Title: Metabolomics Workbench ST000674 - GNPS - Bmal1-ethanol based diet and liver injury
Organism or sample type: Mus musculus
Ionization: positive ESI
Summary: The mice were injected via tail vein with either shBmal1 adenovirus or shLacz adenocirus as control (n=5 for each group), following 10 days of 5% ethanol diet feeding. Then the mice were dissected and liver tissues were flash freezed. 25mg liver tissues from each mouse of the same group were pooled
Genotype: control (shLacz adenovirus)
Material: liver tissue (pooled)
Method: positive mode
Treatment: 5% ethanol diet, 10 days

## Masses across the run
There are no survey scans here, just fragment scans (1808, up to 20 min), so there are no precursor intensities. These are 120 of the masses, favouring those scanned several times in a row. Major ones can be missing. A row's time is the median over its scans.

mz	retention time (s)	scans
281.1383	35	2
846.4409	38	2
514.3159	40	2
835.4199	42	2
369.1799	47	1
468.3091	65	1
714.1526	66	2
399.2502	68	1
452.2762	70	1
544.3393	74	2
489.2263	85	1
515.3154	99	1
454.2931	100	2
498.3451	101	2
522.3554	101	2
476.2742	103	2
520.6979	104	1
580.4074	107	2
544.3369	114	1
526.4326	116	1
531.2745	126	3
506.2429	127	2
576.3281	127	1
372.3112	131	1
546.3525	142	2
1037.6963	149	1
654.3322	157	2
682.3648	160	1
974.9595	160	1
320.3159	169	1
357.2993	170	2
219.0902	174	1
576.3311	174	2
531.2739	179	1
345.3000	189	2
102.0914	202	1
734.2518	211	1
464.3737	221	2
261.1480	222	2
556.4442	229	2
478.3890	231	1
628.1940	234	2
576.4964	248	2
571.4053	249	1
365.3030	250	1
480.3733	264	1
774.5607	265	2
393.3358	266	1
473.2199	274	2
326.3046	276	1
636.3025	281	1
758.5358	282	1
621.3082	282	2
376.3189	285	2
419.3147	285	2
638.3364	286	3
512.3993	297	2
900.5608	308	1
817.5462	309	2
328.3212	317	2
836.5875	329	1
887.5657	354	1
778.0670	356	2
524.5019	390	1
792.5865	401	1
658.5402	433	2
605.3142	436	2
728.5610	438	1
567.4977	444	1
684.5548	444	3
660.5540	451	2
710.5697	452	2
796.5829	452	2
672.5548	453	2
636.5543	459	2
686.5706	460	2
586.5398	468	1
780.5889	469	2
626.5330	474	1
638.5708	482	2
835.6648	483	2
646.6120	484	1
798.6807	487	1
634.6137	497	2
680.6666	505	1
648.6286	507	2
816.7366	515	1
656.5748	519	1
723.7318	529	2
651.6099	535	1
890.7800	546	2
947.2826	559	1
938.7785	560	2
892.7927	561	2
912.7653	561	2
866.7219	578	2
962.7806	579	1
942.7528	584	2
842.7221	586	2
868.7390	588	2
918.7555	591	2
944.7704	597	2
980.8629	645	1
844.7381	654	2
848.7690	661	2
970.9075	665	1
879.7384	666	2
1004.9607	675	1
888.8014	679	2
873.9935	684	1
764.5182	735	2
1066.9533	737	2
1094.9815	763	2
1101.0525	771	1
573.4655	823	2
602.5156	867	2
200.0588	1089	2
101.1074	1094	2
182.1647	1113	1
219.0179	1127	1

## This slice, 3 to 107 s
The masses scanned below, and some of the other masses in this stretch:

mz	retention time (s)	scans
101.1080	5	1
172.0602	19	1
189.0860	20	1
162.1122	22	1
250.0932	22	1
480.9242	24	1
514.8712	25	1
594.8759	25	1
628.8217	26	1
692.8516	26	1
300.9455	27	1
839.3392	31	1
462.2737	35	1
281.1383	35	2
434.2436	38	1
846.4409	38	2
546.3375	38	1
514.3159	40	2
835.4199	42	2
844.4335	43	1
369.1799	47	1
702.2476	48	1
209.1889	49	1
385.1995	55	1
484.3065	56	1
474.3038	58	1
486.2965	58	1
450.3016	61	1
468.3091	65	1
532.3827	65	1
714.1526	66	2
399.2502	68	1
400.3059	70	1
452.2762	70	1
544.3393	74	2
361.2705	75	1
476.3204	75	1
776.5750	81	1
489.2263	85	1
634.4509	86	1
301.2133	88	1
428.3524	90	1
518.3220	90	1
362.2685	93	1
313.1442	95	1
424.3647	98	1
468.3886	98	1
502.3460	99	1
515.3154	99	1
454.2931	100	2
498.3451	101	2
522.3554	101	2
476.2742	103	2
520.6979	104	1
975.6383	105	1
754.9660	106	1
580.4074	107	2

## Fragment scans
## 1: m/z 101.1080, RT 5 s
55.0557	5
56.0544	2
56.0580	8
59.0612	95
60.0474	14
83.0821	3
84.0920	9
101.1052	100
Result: Losses from the precursor: C3H6 to 59.0612. By mass alone: 59.0612 C2H7N2+. Tentative formulas, best first: C5H13N2+ 0.09.

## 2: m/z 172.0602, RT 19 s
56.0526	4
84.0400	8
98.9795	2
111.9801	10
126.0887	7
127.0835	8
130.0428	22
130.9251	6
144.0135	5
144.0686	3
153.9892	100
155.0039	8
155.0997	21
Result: Tentative composition C7H10NO4+. The call may need more than this one scan. Some main peaks are unassigned, so the spectrum may be mixed.

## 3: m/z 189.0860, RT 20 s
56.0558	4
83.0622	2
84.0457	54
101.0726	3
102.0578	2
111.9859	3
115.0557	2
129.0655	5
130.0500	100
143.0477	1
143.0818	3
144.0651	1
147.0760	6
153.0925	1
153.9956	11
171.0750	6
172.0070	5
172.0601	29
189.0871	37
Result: Putatively Aceglutamide (C7H12N2O4, [M+H]+): C(N)(=O)CCC(NC(C)=O)C(=O)O No standard was run, so an isomer is possible.
Assigned peaks: 129.0655: C5H9N2O2+ loss of C2H4O2 | 130.0500: C5H8NO3+ loss of C2H5NO | 143.0818: C6H11N2O2+ loss of CH2O2 | 144.0651: C6H10NO3+ loss of CH3NO | 147.0760: C5H11N2O3+ loss of C2H2O | 172.0601: C7H10NO4+ loss of NH3 | 189.0871: C7H13N2O4+ (precursor)

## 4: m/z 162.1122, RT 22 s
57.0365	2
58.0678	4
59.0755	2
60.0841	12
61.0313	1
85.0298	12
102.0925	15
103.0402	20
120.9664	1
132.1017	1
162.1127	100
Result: Composition C7H16NO3+; not identified further. This scan alone may not settle the call.
Assigned peaks: 102.0925: C5H12NO+ loss of C2H4O2 | 103.0402: C4H7O3+ loss of C3H9N | 162.1127: C7H16NO3+ (precursor)

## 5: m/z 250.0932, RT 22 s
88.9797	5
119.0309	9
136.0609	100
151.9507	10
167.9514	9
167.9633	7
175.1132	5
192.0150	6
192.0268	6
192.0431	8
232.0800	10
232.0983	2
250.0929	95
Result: Tentative formulas, best first: C9H16NO7+ 0.34.

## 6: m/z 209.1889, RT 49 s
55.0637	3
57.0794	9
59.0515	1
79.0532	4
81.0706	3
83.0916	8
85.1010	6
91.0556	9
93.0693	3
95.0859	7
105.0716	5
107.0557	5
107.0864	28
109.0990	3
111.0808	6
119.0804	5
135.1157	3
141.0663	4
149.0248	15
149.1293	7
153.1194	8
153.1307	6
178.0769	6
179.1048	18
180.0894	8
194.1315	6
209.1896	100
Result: Tentative composition C14H25O+.

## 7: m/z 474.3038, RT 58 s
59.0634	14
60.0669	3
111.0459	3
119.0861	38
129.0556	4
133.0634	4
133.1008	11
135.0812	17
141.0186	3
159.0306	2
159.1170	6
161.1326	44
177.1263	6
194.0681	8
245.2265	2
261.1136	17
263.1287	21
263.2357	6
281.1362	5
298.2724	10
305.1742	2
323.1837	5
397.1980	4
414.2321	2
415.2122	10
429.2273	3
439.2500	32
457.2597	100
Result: By mass alone: 161.1326 C12H17+, 159.1170 C12H15+, 135.0812 C9H11O+, 133.1008 C10H13+, 119.0861 C9H11+.

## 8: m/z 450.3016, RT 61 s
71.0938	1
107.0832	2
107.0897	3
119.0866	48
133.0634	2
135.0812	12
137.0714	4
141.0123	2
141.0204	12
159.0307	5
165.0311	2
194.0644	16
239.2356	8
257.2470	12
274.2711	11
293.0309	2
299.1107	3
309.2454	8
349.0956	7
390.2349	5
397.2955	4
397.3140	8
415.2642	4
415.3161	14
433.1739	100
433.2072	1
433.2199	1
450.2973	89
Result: Losses from the precursor: C6H8O6 to 274.2711. By mass alone: 135.0812 C9H11O+, 119.0866 C9H11+.

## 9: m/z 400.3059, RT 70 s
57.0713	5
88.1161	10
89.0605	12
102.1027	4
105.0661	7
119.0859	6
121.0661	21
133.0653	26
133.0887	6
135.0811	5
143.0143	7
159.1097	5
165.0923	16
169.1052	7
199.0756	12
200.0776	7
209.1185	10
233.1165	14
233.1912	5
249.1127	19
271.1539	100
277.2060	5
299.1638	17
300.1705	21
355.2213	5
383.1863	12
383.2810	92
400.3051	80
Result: [M+NH4]+ of C22H38O5; best candidate, uncertain: Triton X-45(n=4), CC(C)(C)CC(C)(C)c1ccc(OCCOCCOCCOCCO)cc1.
Assigned peaks: 119.0859: C9H11+ | 121.0661: C8H9O+ | 133.0653: C9H9O+ | 135.0811: C9H11O+ | 165.0923: C10H13O2+ | 209.1185: C12H17O3+ | 271.1539: C14H23O5+ | 383.2810: C22H39O5+ loss of NH3 | 400.3051: C22H42NO5+ (precursor)
Possible structures for C22H38O5 [M+NH4]+ (probability): Triton X-45(n=4), CC(C)(C)CC(C)(C)c1ccc(OCCOCCOCCOCCO)cc1, p=0.64 | CCCCCC(C)(C)c1ccc(OCCOCCOCCOCCO)cc1, p=0.03 | other, p=0.33

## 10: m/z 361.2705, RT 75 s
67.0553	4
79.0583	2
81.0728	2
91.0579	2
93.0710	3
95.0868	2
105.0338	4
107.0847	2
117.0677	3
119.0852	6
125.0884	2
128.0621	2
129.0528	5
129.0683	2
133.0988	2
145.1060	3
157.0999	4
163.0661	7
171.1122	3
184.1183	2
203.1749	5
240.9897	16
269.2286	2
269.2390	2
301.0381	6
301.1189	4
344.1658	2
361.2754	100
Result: By mass alone: 119.0852 C9H11+, 95.0868 C7H11+, 93.0710 C7H9+, 67.0553 C5H7+.

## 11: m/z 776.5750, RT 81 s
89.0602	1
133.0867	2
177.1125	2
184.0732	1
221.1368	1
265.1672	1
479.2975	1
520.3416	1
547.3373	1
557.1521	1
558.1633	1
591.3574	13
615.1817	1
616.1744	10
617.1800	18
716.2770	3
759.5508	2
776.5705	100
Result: By mass alone: 133.0867 C6H13O3+, 89.0602 C4H9O2+.

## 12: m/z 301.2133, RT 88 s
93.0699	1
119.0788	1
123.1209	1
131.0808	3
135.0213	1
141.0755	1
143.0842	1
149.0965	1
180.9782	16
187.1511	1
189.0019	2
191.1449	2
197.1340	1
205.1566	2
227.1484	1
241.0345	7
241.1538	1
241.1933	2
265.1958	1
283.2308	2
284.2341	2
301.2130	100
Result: Losses from the precursor: C2H4O2 to 241.1933. By mass alone: 131.0808 C5H11N2O2+, 93.0699 C7H9+.

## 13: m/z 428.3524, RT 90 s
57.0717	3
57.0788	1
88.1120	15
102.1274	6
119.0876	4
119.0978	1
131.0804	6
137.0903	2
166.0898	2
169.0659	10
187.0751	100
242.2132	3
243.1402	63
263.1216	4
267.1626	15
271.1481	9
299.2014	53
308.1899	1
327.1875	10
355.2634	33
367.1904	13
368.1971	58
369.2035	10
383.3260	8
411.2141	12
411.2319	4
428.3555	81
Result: Tentative composition C28H46NO2+. This scan alone may not settle the call.
Assigned peaks: 169.0659: C12H9O+ | 187.0751: C12H11O2+ | 299.2014: C20H27O2+ | 355.2634: C24H35O2+ loss of C4H11N | 428.3555: C28H46NO2+ (precursor)

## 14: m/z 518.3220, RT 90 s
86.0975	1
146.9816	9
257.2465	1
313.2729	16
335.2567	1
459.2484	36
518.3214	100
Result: Tentatively the lipid LPC 16:0 (C24H50NO7P, [M+Na]+).
Assigned peaks: 146.9816: C2H5NaO4P+ | 313.2729: C19H37O3+ | 459.2484: C21H41NaO7P+ loss of C3H9N | 518.3214: C24H50NNaO7P+ (precursor)

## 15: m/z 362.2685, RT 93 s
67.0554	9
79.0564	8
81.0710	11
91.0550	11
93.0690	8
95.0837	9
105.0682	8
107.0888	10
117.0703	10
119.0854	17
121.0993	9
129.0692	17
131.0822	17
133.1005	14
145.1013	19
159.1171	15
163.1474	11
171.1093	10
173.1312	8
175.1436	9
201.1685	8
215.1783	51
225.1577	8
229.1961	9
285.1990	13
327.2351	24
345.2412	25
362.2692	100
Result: Composition C22H36NO3+; not identified further. This scan alone may not settle the call.

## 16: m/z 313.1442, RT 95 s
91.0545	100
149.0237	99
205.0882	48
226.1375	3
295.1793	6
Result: [M+H]+ of C19H20O4; probably Benzyl butyl phthalate, CCCCOC(=O)c1ccccc1C(=O)OCc1ccccc1 or a near isomer. Likely class: Benzene and substituted derivatives.
Assigned peaks: 91.0545: C7H7+ | 149.0237: C8H5O3+
Possible structures for C19H20O4 [M+H]+ (probability): Benzyl butyl phthalate, CCCCOC(=O)c1ccccc1C(=O)OCc1ccccc1, p=0.45 | other, p=0.55

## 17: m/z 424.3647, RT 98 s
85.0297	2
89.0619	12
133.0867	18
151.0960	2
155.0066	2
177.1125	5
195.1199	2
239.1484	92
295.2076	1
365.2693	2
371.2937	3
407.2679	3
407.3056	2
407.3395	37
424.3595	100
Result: Losses from the precursor: NH3 to 407.3395. By mass alone: 133.0867 C6H13O3+. Commonly read as 133.0867 (polyethylene glycol unit), though other structures fit.

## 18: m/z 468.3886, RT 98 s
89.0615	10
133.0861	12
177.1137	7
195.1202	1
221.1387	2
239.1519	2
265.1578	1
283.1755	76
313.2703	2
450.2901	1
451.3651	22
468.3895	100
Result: Tentatively Hexaethylene glycol monododecyl ether, CCCCCCCCCCCCOCCOCCOCCOCCOCCOCCO or a related isomer (C24H50O7, [M+NH4]+). Likely class: Organooxygen compounds.
Assigned peaks: 283.1755: C12H27O7+ | 451.3651: C24H51O7+ loss of NH3 | 468.3895: C24H54NO7+ (precursor)
Possible structures for C24H50O7 [M+NH4]+ (probability): Hexaethylene glycol monododecyl ether, CCCCCCCCCCCCOCCOCCOCCOCCOCCOCCO, p=0.27 | CCCCCCCCCCC(C)OCCOCCOCCOCCOCCOCCO (in silico), p=0.04 | CCCCCCCC(CCCC)OCCOCCOCCOCCOCCOCCO, p=0.03 | other, p=0.66

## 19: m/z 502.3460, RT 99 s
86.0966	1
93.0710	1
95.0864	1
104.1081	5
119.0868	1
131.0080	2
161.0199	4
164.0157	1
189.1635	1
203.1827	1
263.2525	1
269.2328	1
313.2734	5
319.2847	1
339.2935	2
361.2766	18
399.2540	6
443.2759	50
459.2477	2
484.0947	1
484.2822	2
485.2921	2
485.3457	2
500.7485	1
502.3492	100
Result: Losses from the precursor: C3H9N to 443.2759. By mass alone: 104.1081 C5H14NO+.

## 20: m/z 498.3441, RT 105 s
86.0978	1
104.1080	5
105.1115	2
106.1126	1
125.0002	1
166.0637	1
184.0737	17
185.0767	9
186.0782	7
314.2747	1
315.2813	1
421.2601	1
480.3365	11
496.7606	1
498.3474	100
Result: Losses from the precursor: H2O to 480.3365. By mass alone: 104.1080 C5H14NO+. Commonly read as 104.1080 (choline), though other structures fit.

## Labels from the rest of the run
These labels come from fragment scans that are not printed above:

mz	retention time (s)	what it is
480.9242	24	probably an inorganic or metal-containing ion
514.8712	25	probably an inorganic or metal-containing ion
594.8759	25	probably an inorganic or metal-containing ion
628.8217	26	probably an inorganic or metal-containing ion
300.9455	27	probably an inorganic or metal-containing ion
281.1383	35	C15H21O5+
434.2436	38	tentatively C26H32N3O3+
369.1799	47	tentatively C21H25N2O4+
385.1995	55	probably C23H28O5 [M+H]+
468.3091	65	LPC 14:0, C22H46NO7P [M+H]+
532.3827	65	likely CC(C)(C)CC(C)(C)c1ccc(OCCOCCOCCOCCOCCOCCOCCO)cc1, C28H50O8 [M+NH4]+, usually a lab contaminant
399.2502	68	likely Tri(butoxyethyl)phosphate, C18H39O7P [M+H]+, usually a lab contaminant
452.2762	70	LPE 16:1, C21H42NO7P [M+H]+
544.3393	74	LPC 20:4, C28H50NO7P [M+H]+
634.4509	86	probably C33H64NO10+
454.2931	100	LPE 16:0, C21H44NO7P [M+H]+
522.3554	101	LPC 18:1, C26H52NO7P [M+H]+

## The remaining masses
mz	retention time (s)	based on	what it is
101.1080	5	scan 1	unknown
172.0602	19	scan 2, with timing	probably [M+H-NH3]+ of the molecule that gives 189.0860 (putatively Aceglutamide)
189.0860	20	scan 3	putatively Aceglutamide, C7H12N2O4 [M+H]+
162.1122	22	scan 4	probably C7H16NO3+
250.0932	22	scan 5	unknown
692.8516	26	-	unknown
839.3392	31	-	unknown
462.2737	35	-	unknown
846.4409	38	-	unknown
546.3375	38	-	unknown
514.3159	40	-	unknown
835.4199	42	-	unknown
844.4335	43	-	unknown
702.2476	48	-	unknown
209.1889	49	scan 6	tentatively C14H25O+
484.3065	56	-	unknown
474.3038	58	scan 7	unknown
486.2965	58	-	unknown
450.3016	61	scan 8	unknown
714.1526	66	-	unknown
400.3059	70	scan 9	tentatively Triton X-45(n=4), C22H38O5 [M+NH4]+, usually a lab contaminant
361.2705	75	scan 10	unknown
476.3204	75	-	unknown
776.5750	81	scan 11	unknown
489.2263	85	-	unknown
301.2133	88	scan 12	unknown
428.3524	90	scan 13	tentatively C28H46NO2+
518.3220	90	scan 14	tentatively LPC 16:0, C24H50NO7P [M+Na]+
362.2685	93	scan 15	probably C22H36NO3+
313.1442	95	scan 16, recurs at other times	likely Benzyl butyl phthalate or an isomer, C19H20O4 [M+H]+, usually a lab contaminant (perhaps background, or a peak's tail)
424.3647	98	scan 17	unknown
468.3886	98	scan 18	tentatively Hexaethylene glycol monododecyl ether or an isomer, C24H50O7 [M+NH4]+, usually a lab contaminant
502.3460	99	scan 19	unknown
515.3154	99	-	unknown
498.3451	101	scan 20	unknown
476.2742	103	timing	probably [M+Na]+ of the molecule that gives 454.2931 (LPE 16:0)
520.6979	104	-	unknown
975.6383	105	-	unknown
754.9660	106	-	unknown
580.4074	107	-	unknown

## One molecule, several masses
- At 20 s, 2 masses probably come from one molecule, putatively Aceglutamide (C7H12N2O4): 189.0860 [M+H]+ and 172.0602 [M+H-NH3]+.
- At 100 s, 2 masses probably come from one molecule, LPE 16:0 (C21H44NO7P): 454.2931 [M+H]+ and 476.2742 [M+Na]+.